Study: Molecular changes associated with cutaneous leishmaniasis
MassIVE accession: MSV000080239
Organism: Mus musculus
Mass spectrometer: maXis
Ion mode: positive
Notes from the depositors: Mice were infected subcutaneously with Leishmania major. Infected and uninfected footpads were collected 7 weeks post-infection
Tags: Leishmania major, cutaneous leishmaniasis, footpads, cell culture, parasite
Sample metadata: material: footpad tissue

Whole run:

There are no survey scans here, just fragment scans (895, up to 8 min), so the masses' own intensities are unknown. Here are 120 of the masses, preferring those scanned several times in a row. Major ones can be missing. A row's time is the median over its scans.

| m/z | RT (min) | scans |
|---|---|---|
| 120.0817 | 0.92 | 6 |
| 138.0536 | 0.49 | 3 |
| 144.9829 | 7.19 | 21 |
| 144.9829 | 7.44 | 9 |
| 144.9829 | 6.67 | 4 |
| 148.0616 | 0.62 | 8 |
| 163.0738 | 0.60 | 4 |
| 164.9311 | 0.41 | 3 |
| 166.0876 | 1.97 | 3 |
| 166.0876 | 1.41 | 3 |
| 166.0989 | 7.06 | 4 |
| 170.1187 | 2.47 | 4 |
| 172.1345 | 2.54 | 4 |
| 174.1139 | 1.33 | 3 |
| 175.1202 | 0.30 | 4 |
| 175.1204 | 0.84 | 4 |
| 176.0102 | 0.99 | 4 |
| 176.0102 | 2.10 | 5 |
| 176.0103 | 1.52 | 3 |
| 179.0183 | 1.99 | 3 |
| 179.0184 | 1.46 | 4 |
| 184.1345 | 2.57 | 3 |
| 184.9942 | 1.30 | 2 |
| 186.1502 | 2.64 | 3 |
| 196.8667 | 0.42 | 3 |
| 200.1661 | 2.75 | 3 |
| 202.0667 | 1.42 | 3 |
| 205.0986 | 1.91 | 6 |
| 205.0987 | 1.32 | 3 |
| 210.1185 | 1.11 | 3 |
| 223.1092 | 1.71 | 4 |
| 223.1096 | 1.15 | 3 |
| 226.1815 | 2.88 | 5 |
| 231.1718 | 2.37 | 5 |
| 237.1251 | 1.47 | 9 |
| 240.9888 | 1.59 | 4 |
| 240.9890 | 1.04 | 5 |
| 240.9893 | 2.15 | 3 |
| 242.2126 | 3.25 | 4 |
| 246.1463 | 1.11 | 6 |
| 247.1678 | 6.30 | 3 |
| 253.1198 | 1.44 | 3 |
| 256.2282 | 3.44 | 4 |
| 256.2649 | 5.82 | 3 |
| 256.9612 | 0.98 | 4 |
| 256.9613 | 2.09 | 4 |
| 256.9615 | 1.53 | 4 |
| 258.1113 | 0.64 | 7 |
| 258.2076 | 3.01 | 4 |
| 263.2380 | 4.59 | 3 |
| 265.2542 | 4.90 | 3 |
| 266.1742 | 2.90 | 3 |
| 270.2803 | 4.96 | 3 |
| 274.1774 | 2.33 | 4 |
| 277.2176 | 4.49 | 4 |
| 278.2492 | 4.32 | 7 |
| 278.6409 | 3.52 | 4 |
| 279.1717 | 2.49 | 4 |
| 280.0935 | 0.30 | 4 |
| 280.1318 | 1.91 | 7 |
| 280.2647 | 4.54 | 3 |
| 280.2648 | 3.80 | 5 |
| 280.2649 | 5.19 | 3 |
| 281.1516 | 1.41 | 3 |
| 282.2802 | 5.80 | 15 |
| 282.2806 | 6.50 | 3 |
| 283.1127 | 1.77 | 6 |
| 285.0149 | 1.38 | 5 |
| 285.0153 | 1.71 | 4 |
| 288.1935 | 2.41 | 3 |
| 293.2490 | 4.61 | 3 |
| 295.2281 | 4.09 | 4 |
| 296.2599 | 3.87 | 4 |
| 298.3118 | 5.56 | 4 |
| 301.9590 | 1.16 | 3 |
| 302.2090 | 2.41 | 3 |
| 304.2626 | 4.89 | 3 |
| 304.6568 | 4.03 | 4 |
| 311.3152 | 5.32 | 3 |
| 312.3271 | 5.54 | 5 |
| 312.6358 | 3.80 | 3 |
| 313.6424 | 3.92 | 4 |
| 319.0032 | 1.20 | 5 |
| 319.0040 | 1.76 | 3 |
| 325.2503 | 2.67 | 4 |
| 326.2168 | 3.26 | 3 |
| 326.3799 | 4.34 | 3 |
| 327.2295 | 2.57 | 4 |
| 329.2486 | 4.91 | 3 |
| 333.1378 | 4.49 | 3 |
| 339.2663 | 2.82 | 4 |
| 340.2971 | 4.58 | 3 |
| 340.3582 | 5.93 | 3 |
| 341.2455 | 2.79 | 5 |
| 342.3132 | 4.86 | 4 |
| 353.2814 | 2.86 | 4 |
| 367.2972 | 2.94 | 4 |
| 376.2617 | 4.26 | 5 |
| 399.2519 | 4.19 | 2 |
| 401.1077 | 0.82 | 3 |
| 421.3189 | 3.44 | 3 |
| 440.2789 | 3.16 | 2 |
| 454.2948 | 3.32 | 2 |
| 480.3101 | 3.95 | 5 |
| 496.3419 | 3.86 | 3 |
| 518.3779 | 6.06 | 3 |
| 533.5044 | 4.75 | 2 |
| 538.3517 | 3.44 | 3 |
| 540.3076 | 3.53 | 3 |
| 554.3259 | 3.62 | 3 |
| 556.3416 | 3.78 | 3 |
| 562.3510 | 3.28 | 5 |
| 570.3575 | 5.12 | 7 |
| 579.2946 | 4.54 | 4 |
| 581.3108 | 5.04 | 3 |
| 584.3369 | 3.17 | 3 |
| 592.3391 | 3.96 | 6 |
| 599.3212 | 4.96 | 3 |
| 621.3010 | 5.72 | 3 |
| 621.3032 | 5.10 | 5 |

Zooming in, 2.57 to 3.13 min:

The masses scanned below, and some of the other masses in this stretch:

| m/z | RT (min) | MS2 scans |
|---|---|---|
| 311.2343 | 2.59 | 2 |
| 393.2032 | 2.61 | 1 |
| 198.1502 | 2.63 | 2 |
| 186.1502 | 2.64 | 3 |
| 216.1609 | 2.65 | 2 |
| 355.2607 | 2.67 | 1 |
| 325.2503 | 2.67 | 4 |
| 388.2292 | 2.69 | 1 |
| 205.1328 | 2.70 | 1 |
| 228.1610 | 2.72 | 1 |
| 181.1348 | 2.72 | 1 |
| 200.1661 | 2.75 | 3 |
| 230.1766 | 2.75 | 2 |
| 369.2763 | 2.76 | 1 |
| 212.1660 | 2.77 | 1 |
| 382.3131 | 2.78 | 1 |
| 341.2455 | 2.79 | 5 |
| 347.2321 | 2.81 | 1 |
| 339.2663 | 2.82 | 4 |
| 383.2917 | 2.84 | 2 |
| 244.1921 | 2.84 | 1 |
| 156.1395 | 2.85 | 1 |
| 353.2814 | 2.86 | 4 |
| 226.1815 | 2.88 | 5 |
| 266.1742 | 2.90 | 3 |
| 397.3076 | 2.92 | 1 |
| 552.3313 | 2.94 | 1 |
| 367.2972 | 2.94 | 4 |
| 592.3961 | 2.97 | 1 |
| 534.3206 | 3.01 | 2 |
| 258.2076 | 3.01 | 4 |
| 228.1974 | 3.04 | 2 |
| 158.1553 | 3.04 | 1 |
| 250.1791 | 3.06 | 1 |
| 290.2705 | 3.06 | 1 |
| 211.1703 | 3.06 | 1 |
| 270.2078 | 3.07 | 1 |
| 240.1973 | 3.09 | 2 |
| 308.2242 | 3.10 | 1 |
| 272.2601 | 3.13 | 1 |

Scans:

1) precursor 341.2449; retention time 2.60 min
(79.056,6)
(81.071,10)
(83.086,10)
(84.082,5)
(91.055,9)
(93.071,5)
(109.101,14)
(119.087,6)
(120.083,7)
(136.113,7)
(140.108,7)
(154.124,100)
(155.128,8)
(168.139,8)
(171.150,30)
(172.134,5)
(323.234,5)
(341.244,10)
Ion C18H33N2O4+, likely [M+H]+ of C18H32N2O4; structure open. Estimated probability 0.86.

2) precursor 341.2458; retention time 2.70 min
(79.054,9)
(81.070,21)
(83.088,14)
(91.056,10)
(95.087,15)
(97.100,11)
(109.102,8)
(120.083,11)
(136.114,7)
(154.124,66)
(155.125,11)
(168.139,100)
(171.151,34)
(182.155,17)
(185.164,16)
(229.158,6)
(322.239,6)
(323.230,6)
Assigned ions: 168.139 C10H18NO+, 154.124 C9H16NO+. Ion C18H33N2O4+, likely [M+H]+ of C18H32N2O4; structure open. Estimated probability 0.83.

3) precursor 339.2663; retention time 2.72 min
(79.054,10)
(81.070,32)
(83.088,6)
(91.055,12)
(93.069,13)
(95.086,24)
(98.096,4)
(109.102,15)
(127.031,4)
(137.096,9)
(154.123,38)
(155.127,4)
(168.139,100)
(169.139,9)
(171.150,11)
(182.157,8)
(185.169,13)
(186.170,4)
Fragments: 168.139 C10H18NO+, 154.123 C9H16NO+, 95.086 C7H11+, 81.070 C6H9+. Ion formula C19H35N2O3+; adduct and structure open. Estimated probability 0.94.

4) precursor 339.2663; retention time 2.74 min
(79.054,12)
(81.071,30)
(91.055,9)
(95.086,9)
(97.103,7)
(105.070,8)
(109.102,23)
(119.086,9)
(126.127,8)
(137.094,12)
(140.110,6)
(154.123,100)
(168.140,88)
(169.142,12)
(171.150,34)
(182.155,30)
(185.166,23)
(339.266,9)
Fragment formulas: 168.140 C10H18NO+, 154.123 C9H16NO+. Ion formula C19H35N2O3+; adduct and structure open. Estimated probability 0.94.

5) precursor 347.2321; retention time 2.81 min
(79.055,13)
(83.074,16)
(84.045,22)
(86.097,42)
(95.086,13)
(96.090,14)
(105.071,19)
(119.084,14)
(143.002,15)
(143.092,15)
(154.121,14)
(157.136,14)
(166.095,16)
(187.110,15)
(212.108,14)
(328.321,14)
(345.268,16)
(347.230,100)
Ion formula probably C18H32N2NaO3+. Another ion of the same compound would help confirm this. Estimated probability 0.72.

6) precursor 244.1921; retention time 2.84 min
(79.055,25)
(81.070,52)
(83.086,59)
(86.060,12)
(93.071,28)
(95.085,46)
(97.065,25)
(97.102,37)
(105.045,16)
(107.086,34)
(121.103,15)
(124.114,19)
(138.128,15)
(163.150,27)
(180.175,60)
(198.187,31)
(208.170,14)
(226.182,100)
Ion formula C13H26NO3+; adduct and structure open. Estimated probability 1.00. Likely class: Fatty Acyls.

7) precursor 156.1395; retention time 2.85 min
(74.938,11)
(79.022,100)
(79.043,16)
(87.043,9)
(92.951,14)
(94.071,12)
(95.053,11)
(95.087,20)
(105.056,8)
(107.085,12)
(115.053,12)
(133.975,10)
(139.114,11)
Ion formula probably C9H18NO+. This scan alone may not settle the call. Much of the strong signal is not assigned to this ion.

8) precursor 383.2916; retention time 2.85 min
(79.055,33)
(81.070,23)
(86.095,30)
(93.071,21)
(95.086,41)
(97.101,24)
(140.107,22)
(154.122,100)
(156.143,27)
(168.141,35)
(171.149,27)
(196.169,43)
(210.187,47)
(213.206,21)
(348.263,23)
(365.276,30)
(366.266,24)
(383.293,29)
Peaks explained: 210.187 C13H24NO+, 196.169 C12H22NO+, 154.122 C9H16NO+, 95.086 C7H11+. Ion formula probably C21H39N2O4+. Estimated probability 0.81.

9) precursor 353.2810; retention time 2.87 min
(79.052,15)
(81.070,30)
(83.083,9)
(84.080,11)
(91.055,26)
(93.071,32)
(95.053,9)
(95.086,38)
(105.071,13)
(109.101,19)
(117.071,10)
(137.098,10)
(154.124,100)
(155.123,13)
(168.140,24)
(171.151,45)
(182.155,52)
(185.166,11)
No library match. Formula candidates: C20H37N2O3+ 0.59. If right, neutral C20H36N2O3, [M+H]+. Low-mass fragments fit 168.140 C10H18NO+, 93.071 C7H9+, 84.080 C5H10N+.

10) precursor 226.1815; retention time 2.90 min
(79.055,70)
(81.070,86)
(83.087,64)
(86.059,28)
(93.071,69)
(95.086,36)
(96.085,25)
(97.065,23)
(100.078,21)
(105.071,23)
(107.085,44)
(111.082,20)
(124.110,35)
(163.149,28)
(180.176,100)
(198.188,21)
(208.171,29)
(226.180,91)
Ion formula C13H24NO2+; adduct and structure open. Estimated probability 1.00.

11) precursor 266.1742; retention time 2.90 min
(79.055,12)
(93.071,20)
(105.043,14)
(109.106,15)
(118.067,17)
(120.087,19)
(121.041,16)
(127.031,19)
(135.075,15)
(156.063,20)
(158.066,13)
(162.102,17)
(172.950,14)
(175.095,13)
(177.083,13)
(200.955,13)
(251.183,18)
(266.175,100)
Ion formula C13H25NNaO3+; adduct and structure open. Another ion of the same compound would help confirm this.

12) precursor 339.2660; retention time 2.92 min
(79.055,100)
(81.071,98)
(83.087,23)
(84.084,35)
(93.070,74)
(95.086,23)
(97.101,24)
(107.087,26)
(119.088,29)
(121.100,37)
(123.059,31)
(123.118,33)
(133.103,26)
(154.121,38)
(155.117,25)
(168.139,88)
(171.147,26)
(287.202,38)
Ion formula probably C19H35N2O3+. This scan alone may not settle the call. Estimated probability 0.88.

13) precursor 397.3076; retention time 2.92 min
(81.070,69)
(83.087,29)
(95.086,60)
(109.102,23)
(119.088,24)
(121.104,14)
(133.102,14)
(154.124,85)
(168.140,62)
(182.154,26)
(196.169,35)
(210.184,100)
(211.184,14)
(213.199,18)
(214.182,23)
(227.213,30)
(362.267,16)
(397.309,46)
Ion formula C22H41N2O4+; adduct and structure open. Estimated probability 0.94.

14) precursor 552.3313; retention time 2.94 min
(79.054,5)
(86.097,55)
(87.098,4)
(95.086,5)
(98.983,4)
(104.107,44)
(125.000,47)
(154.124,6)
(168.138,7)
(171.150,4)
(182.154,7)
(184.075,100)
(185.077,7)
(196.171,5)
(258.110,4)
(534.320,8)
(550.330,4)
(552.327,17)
Tentatively the lipid PC 18:1;O (C26H50NO9P, [M+H]+). Estimated probability 0.73.

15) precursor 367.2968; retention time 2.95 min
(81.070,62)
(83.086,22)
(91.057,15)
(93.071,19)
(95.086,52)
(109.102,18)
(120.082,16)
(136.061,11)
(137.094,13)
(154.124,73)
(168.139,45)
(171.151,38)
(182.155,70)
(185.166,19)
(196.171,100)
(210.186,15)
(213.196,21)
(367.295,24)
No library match. Formula candidates: C21H39N2O3+ 0.58. If right, neutral C21H38N2O3, [M+H]+. Assuming C21H39N2O3+: assigned product ions: 196.171 C12H22NO+, 154.124 C9H16NO+.

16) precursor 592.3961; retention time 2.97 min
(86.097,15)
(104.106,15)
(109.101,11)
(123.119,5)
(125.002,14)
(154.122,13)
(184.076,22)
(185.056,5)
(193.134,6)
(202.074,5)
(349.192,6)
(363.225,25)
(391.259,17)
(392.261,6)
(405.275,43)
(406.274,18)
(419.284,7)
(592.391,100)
Tentatively the lipid PC 22:1 (C30H58NO8P, [M+H]+). Estimated probability 0.58.

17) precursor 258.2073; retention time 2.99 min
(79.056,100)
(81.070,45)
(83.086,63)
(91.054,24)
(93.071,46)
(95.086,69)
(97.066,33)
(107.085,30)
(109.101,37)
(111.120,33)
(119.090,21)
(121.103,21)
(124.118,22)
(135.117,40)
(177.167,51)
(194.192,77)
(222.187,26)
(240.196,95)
Peaks explained: 240.196 C14H26NO2+, 194.192 C13H24N+, 95.086 C7H11+, 93.071 C7H9+, 83.086 C6H11+, 79.056 C6H7+. Ion C14H28NO3+, likely [M+H]+ of C14H27NO3; structure open. Estimated probability 0.96.
Possible structures for C14H27NO3 [M+H]+ (probability): 14-amino-14-oxotetradecanoic acid, NC(=O)CCCCCCCCCCCCC(=O)O (in silico): 0.15 | other: 0.85

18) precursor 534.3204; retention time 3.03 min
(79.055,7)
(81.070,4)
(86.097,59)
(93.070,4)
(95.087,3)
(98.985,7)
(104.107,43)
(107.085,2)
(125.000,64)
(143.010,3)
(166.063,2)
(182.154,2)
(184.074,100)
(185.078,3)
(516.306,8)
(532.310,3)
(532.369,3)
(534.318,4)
Appears at about the same time as scan 14, and together they fit one molecule, C26H50NO9P, as [M+H]+ there and [M+H-H2O]+ here. Without that clue: Tentatively the lipid PC 18:2 (C26H48NO8P, [M+H]+). Estimated probability 0.70.

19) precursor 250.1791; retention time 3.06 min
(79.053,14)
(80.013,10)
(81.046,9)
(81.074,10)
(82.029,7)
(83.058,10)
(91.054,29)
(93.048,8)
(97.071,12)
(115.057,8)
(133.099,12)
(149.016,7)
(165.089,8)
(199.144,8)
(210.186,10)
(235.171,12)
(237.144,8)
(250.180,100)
Ion formula probably C15H24NO2+. This scan alone may not settle the call.

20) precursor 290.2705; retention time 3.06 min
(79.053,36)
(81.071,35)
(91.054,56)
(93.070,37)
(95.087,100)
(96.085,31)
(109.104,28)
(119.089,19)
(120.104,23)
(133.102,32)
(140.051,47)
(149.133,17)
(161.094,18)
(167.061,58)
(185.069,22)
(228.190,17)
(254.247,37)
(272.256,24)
Ion formula probably C16H36NO3+. Another ion of the same compound would help confirm this.

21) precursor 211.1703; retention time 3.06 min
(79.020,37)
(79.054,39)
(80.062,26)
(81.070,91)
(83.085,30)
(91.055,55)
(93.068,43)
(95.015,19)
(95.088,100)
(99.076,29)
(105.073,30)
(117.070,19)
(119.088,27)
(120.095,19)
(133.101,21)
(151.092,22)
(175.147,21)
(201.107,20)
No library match. No confident formula. Low-mass fragments fit 83.085 C6H11+.

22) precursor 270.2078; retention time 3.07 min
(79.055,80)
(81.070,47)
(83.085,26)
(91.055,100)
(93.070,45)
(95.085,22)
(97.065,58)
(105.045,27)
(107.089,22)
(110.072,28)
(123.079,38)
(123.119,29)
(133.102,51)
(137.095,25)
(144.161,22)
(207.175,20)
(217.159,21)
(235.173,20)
Ion C15H28NO3+, likely [M+H]+ of C15H27NO3; structure open. Estimated probability 0.74.

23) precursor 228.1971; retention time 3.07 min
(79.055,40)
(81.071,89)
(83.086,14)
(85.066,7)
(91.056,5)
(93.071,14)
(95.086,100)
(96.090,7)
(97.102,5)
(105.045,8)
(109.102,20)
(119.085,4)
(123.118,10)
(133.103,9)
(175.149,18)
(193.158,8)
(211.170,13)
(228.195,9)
Fragment formulas: 95.086 C7H11+, 81.071 C6H9+. Ion formula C13H26NO2+; adduct and structure open. Estimated probability 0.98.

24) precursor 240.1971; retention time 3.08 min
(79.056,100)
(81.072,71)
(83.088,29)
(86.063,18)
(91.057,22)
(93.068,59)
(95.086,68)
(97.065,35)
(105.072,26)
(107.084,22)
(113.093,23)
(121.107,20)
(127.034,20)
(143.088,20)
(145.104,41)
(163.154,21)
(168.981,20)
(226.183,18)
Ion formula probably C14H26NO2+.

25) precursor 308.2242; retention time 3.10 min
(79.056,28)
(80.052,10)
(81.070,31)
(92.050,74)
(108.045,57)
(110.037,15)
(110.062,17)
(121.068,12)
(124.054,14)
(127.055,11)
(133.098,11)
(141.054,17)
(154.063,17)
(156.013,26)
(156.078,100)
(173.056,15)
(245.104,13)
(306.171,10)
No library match. Formula candidates: C18H30NO3+ 0.44. Low-mass fragments fit 79.056 C6H7+.

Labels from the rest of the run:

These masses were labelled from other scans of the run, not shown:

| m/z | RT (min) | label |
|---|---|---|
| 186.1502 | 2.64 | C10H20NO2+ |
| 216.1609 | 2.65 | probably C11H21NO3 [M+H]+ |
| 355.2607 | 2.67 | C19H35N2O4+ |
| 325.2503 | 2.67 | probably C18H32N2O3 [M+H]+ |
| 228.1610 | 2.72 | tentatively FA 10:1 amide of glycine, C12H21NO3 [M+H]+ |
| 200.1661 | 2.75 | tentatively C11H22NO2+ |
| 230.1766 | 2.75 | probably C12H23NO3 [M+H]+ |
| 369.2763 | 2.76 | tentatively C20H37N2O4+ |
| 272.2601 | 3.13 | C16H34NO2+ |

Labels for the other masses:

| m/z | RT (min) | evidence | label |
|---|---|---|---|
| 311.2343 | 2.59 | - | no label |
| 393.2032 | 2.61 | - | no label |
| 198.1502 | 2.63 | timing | probably [M+H-H2O]+ of the molecule that gives 216.1609 (C11H21NO3) |
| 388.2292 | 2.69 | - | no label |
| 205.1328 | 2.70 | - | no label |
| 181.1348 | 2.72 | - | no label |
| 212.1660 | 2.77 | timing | probably [M+H-H2O]+ of the molecule that gives 230.1766 (C12H23NO3) |
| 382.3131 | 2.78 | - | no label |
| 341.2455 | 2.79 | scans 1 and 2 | probably C18H32N2O4 [M+H]+ |
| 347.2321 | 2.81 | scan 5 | tentatively C18H32N2NaO3+ |
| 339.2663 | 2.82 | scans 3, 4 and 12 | C19H35N2O3+ |
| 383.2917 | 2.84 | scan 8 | tentatively C21H39N2O4+ |
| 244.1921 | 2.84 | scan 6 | C13H26NO3+ |
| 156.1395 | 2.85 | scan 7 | tentatively C9H18NO+ (the spectrum may be mixed) |
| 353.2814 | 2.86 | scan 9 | no label |
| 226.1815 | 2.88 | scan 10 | C13H24NO2+ |
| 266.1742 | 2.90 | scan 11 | probably C13H25NNaO3+ |
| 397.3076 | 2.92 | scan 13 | C22H41N2O4+ |
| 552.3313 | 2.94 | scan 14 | tentatively PC 18:1;O, C26H50NO9P [M+H]+ |
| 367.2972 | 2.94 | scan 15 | no label |
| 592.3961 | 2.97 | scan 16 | tentatively PC 22:1, C30H58NO8P [M+H]+ |
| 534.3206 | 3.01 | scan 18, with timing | tentatively PC 18:2, C26H48NO8P [M+H]+, though it may just be [M+H-H2O]+ of the molecule that gives 552.3313 (tentatively PC 18:1;O) |
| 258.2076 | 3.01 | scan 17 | probably C14H27NO3 [M+H]+ |
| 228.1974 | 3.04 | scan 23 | C13H26NO2+ |
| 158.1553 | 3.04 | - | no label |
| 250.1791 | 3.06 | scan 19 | tentatively C15H24NO2+ |
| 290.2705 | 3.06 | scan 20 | tentatively C16H36NO3+ |
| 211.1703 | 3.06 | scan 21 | no label |
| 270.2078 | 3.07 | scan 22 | probably C15H27NO3 [M+H]+ |
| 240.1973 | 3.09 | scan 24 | tentatively C14H26NO2+ |
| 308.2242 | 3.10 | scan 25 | no label |

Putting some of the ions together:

- At 2.65 min, 2 masses probably come from one molecule, C11H21NO3: 216.1609 [M+H]+ and 198.1502 [M+H-H2O]+.
- At 2.75 min, 2 masses probably come from one molecule, C12H23NO3: 230.1766 [M+H]+ and 212.1660 [M+H-H2O]+.